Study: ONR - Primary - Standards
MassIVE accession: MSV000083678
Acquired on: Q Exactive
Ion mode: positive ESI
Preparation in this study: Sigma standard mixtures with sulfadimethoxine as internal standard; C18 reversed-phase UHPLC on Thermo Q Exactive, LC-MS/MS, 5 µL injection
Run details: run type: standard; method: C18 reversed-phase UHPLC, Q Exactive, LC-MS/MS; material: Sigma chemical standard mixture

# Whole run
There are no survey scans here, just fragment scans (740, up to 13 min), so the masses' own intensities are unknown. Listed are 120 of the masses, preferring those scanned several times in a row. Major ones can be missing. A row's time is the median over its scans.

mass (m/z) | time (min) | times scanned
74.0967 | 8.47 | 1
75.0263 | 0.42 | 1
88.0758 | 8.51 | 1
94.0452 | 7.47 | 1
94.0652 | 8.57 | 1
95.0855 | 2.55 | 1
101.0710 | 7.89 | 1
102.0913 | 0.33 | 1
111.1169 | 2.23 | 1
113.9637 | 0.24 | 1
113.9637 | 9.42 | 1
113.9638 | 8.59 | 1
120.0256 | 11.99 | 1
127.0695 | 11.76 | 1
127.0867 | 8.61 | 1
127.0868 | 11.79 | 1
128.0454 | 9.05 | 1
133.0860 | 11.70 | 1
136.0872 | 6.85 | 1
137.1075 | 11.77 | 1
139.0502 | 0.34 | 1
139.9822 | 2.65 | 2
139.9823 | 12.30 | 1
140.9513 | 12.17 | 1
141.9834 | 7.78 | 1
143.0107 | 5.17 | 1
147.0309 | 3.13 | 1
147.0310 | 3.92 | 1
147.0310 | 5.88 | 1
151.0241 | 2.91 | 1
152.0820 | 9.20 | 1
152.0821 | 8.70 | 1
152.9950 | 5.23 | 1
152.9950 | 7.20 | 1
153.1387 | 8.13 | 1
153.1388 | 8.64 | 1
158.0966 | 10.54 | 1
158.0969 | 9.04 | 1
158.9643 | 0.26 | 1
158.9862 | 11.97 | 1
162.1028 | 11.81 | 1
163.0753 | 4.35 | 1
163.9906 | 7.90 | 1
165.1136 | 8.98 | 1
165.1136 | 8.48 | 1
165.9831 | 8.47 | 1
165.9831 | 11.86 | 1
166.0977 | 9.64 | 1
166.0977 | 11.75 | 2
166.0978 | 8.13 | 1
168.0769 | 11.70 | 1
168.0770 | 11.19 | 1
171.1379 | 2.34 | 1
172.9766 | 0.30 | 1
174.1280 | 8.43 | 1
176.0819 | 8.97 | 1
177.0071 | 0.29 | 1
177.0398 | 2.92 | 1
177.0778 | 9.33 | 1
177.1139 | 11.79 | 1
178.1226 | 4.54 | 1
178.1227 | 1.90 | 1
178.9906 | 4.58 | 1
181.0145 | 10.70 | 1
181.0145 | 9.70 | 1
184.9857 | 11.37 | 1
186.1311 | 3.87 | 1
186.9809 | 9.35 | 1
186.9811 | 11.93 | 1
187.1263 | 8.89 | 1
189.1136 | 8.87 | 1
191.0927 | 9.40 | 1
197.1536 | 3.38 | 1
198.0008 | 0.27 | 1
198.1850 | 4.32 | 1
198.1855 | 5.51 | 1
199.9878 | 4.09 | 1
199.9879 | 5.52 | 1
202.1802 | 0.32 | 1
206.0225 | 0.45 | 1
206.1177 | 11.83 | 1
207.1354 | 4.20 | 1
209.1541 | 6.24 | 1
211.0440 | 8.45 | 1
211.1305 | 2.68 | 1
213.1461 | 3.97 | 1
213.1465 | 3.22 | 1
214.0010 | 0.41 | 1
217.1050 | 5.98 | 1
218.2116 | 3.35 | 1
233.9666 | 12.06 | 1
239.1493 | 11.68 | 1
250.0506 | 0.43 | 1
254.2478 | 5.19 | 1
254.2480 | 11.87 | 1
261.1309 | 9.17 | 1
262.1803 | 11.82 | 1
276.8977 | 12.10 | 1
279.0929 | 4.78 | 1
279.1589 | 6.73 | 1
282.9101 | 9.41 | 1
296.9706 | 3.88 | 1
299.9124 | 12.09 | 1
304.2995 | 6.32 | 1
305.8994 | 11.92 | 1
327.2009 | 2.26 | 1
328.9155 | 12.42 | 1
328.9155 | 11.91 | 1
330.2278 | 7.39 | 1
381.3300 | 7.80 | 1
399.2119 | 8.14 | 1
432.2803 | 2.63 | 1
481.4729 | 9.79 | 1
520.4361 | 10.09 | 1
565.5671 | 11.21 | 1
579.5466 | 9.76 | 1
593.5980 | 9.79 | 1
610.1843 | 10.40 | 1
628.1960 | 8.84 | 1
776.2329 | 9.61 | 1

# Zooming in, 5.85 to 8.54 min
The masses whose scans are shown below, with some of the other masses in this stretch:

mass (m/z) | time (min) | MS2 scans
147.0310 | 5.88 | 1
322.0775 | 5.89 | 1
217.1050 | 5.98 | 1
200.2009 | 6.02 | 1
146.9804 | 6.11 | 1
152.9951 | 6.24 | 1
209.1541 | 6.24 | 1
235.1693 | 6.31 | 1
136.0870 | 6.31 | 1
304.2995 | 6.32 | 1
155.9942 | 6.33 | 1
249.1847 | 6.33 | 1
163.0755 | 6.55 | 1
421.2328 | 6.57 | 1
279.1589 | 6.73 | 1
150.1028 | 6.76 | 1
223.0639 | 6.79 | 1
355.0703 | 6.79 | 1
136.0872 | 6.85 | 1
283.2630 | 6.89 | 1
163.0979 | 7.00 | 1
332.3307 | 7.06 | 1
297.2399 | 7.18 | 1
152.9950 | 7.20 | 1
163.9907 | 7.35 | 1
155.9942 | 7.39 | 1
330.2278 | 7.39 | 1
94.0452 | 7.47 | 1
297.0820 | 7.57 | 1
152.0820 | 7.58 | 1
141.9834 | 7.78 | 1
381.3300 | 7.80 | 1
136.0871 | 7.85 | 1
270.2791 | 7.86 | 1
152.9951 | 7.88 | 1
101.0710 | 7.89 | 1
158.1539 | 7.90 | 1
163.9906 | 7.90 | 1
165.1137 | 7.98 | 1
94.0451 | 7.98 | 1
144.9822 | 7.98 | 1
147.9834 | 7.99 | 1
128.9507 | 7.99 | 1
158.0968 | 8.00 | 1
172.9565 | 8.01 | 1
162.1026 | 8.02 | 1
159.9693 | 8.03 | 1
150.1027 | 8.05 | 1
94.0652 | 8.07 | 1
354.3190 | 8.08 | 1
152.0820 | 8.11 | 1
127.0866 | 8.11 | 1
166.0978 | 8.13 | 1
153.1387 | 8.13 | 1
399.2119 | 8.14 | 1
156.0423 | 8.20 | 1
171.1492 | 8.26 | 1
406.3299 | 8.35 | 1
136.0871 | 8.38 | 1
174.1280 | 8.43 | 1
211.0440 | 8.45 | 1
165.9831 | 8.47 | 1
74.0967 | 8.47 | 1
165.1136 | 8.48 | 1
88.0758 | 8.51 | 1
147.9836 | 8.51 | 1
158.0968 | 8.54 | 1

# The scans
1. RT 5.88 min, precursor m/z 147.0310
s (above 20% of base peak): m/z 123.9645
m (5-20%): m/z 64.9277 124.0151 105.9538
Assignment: Likely inorganic or metal-containing ion. (p = 0.80)

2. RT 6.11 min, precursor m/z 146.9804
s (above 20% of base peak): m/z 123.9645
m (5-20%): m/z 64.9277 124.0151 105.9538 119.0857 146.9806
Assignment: Likely inorganic or metal-containing ion. (p = 0.80)

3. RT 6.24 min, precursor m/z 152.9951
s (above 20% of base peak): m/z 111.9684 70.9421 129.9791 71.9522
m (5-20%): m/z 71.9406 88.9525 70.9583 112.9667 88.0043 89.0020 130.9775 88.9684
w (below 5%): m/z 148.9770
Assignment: Likely inorganic or metal-containing ion. (p = 0.80)

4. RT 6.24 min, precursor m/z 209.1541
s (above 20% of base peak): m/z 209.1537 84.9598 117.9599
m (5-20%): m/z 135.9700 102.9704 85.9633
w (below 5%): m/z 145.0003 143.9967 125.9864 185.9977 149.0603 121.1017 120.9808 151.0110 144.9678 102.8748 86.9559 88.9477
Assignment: Likely inorganic or metal-containing ion. This scan alone may not settle the call. (p = 0.78)

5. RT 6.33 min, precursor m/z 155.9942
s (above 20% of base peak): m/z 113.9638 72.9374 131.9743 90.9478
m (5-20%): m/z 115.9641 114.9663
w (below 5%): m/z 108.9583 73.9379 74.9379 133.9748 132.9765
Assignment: Likely inorganic or metal-containing ion. (p = 0.80)

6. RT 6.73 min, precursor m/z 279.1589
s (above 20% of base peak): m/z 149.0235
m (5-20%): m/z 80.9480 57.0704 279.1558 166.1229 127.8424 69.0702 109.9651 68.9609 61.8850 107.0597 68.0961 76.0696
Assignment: C16H23O4+; most likely C16H22O4 as [M+H]+. No structure assigned. (p = 0.88). Likely class: Benzene and substituted derivatives.
Candidates for C16H22O4 [M+H]+, with the chance of each: O=C1CCC2(CC1)OOC1(O2)C2CC3CC(C2)CC1C3 0.38 | Dibutyl phthalate, CCCCOC(=O)c1ccccc1C(=O)OCCCC 0.19 | Diisobutyl phthalate, CC(C)COC(=O)c1ccccc1C(=O)OCC(C)C 0.04 | none of these 0.39
Peak formulas, by exact mass: 57.0704 C4H9+ | 69.0702 C5H9+ | 149.0235 C8H5O3+ (loss of C8H18O)

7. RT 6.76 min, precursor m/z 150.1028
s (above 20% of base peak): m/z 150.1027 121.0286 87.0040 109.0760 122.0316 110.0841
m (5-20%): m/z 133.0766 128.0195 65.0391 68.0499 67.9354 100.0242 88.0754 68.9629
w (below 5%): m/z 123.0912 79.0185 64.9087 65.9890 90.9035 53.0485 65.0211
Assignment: Tentative composition C8H12N3+.

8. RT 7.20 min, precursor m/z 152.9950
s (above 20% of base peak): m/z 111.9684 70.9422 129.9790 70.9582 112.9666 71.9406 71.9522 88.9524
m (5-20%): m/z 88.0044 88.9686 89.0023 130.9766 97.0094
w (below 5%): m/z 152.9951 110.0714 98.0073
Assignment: Likely inorganic or metal-containing ion. (p = 0.80)

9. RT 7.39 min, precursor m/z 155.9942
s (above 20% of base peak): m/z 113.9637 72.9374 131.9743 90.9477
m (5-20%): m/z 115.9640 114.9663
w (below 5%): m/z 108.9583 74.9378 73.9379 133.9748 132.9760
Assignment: Likely inorganic or metal-containing ion. (p = 0.80)

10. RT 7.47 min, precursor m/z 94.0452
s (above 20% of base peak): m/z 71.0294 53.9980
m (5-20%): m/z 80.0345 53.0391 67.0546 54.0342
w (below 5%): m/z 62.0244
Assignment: No confident formula. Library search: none.

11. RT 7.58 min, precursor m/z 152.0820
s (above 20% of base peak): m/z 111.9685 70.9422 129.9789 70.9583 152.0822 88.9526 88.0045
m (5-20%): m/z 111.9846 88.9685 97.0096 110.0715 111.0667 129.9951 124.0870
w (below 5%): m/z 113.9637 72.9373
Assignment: Tentative composition C7H10N3O+. Some main peaks are unassigned, so the spectrum may be mixed.

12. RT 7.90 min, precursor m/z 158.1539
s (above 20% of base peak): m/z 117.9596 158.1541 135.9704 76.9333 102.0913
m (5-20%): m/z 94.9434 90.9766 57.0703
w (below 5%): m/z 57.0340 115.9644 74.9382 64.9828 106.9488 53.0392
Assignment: Tentative composition C9H20NO+.

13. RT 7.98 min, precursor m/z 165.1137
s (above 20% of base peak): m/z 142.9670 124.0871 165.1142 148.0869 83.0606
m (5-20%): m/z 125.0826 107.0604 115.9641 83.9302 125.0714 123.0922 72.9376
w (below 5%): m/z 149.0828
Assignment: Tentative composition C8H13N4+. (p = 0.80).
Peak formulas, by exact mass: 83.0606 C4H7N2+ (loss of C4H6N2) | 107.0604 C6H7N2+ (loss of C2H6N2) | 123.0922 C7H11N2+ (loss of CH2N2) | 124.0871 C6H10N3+ (loss of C2H3N) | 125.0826 C5H9N4+ (loss of C3H4) | 148.0869 C8H10N3+ (loss of NH3) | 165.1142 C8H13N4+ precursor

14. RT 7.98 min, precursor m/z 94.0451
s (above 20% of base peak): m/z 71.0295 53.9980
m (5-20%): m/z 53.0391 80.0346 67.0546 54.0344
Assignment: No confident formula. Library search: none.

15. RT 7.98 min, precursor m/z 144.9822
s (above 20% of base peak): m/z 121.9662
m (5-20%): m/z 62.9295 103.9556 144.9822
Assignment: Likely inorganic or metal-containing ion. (p = 0.80)

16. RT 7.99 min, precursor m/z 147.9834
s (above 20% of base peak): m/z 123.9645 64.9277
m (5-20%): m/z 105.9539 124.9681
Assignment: Likely inorganic or metal-containing ion. (p = 0.80)

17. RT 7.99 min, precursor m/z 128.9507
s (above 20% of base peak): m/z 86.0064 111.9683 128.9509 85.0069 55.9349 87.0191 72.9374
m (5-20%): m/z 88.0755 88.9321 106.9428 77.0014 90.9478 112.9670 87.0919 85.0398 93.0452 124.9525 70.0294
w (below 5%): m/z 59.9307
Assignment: Likely inorganic or metal-containing ion. This scan alone may not settle the call. (p = 0.78)

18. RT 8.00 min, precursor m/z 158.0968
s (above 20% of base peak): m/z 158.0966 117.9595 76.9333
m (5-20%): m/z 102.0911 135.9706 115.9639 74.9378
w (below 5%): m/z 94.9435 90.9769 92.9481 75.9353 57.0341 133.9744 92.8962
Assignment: Likely inorganic or metal-containing ion. (p = 0.80)

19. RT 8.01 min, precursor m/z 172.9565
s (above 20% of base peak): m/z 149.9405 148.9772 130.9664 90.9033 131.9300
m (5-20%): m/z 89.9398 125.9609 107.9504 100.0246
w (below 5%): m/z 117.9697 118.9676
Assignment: Likely inorganic or metal-containing ion. (p = 0.80)

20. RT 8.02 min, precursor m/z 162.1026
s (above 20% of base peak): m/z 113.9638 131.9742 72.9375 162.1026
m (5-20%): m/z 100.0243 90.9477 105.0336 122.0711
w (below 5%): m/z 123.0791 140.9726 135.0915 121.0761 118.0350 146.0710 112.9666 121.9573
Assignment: Tentative composition C9H12N3+. This spectrum alone may not be enough to confirm it. Some main peaks are unassigned, so the spectrum may be mixed.

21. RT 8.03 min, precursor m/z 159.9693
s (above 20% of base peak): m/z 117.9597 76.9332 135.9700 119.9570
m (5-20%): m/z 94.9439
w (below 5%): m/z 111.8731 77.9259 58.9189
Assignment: Likely inorganic or metal-containing ion. (p = 0.80)

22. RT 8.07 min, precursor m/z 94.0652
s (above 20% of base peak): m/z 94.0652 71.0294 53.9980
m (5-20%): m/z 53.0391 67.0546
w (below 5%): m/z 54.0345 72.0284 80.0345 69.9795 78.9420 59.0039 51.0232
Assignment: Tentative composition C6H8N+.

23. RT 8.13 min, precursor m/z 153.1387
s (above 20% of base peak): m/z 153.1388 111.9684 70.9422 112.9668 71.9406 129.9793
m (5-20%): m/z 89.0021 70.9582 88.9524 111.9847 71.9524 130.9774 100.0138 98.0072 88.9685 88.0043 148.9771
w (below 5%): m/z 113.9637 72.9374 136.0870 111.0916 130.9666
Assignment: Tentative composition C9H17N2+. Another ion of the same compound would help confirm this. Some main peaks are unassigned, so the spectrum may be mixed.

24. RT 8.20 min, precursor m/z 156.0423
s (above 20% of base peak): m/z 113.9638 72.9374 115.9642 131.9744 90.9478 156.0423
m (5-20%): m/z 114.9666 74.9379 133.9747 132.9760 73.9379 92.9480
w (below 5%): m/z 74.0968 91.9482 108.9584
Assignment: Tentative composition C8H7NNaO+. Another ion of the same compound would help confirm this. Some main peaks are unassigned, so the spectrum may be mixed.

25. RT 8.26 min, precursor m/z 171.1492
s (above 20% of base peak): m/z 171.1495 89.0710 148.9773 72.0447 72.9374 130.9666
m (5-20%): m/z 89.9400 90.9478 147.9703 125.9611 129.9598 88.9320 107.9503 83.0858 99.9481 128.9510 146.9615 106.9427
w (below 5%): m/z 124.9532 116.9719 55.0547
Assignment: Tentative composition C9H19N2O+. This spectrum alone may not be enough to confirm it.

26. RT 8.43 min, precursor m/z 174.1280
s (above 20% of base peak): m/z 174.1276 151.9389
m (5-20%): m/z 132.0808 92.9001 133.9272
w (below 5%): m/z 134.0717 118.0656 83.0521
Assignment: Tentative composition C12H16N+.

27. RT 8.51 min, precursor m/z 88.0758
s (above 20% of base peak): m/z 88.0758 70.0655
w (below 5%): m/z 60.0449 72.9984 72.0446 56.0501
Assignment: Composition C4H10NO+; not identified further. This scan alone may not settle the call. (p = 0.97).
Candidates, with the chance of each: Diethanolamine, OCCNCCO as [M+H-H2O]+ 0.23 | 1-[(2R)-aziridin-2-yl]ethanol, CC(O)C1CN1 as [M+H]+ 0.04 | none of these 0.73
Peak formulas, by exact mass: 60.0449 C2H6NO+ (loss of C2H4) | 70.0655 C4H8N+ (loss of H2O) | 88.0758 C4H10NO+ precursor

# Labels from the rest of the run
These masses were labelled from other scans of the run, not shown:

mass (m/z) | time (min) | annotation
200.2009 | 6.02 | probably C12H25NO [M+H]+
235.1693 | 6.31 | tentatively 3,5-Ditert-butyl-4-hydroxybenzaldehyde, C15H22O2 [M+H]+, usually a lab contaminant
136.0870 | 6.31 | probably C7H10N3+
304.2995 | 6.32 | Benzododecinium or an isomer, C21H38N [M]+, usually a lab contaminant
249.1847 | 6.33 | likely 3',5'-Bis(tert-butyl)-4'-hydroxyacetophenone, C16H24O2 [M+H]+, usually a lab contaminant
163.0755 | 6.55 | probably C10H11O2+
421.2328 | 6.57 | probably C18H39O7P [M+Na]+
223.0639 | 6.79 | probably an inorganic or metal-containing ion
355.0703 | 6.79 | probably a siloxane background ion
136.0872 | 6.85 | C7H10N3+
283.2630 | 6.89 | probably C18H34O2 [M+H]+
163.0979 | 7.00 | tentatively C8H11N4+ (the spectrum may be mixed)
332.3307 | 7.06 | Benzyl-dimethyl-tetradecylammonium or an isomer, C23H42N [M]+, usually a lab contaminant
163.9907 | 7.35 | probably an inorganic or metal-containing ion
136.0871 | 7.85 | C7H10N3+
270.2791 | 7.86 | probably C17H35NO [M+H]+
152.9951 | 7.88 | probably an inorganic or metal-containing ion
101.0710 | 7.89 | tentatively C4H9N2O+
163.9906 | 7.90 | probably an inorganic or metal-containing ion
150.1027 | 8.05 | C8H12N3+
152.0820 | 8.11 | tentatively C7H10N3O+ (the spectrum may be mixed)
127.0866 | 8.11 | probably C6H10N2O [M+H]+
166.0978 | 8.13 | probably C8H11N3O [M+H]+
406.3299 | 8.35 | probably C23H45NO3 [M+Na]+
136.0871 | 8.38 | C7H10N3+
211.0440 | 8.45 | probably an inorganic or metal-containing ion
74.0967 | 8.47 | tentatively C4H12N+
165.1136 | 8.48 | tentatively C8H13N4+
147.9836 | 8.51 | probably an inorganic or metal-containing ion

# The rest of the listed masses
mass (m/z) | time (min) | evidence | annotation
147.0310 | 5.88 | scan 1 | probably an inorganic or metal-containing ion
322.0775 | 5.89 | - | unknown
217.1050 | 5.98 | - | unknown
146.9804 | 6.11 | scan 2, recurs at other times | probably an inorganic or metal-containing ion (perhaps background, or a peak's tail)
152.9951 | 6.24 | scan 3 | probably an inorganic or metal-containing ion
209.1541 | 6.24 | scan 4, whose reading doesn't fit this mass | unknown
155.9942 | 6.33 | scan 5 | probably an inorganic or metal-containing ion
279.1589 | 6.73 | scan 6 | probably C16H22O4 [M+H]+
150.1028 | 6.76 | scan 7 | tentatively C8H12N3+
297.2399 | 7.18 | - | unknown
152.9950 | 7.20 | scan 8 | probably an inorganic or metal-containing ion
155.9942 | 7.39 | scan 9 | probably an inorganic or metal-containing ion
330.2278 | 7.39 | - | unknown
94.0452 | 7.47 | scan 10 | unknown
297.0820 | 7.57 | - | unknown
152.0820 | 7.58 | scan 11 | tentatively C7H10N3O+ (the spectrum may be mixed)
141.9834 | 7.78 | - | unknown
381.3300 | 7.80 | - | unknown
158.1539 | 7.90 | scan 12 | tentatively C9H20NO+
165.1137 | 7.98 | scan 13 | tentatively C8H13N4+
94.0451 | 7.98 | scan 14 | unknown
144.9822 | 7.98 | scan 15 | probably an inorganic or metal-containing ion
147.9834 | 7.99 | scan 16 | probably an inorganic or metal-containing ion
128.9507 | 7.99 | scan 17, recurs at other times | probably an inorganic or metal-containing ion (perhaps background, or a peak's tail)
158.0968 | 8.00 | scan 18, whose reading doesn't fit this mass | unknown
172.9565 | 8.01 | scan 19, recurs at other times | probably an inorganic or metal-containing ion (perhaps background, or a peak's tail)
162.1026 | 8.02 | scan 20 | tentatively C9H12N3+ (the spectrum may be mixed)
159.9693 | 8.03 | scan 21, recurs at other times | probably an inorganic or metal-containing ion (perhaps background, or a peak's tail)
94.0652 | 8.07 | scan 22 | tentatively C6H8N+
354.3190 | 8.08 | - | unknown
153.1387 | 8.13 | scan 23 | tentatively C9H17N2+ (the spectrum may be mixed)
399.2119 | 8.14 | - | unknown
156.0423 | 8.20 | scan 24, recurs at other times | tentatively C8H7NNaO+ (the spectrum may be mixed) (perhaps background, or a peak's tail)
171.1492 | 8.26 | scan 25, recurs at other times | tentatively C9H19N2O+ (perhaps background, or a peak's tail)
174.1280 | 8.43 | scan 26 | tentatively C12H16N+
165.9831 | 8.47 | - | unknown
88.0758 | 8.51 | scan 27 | probably C4H10NO+
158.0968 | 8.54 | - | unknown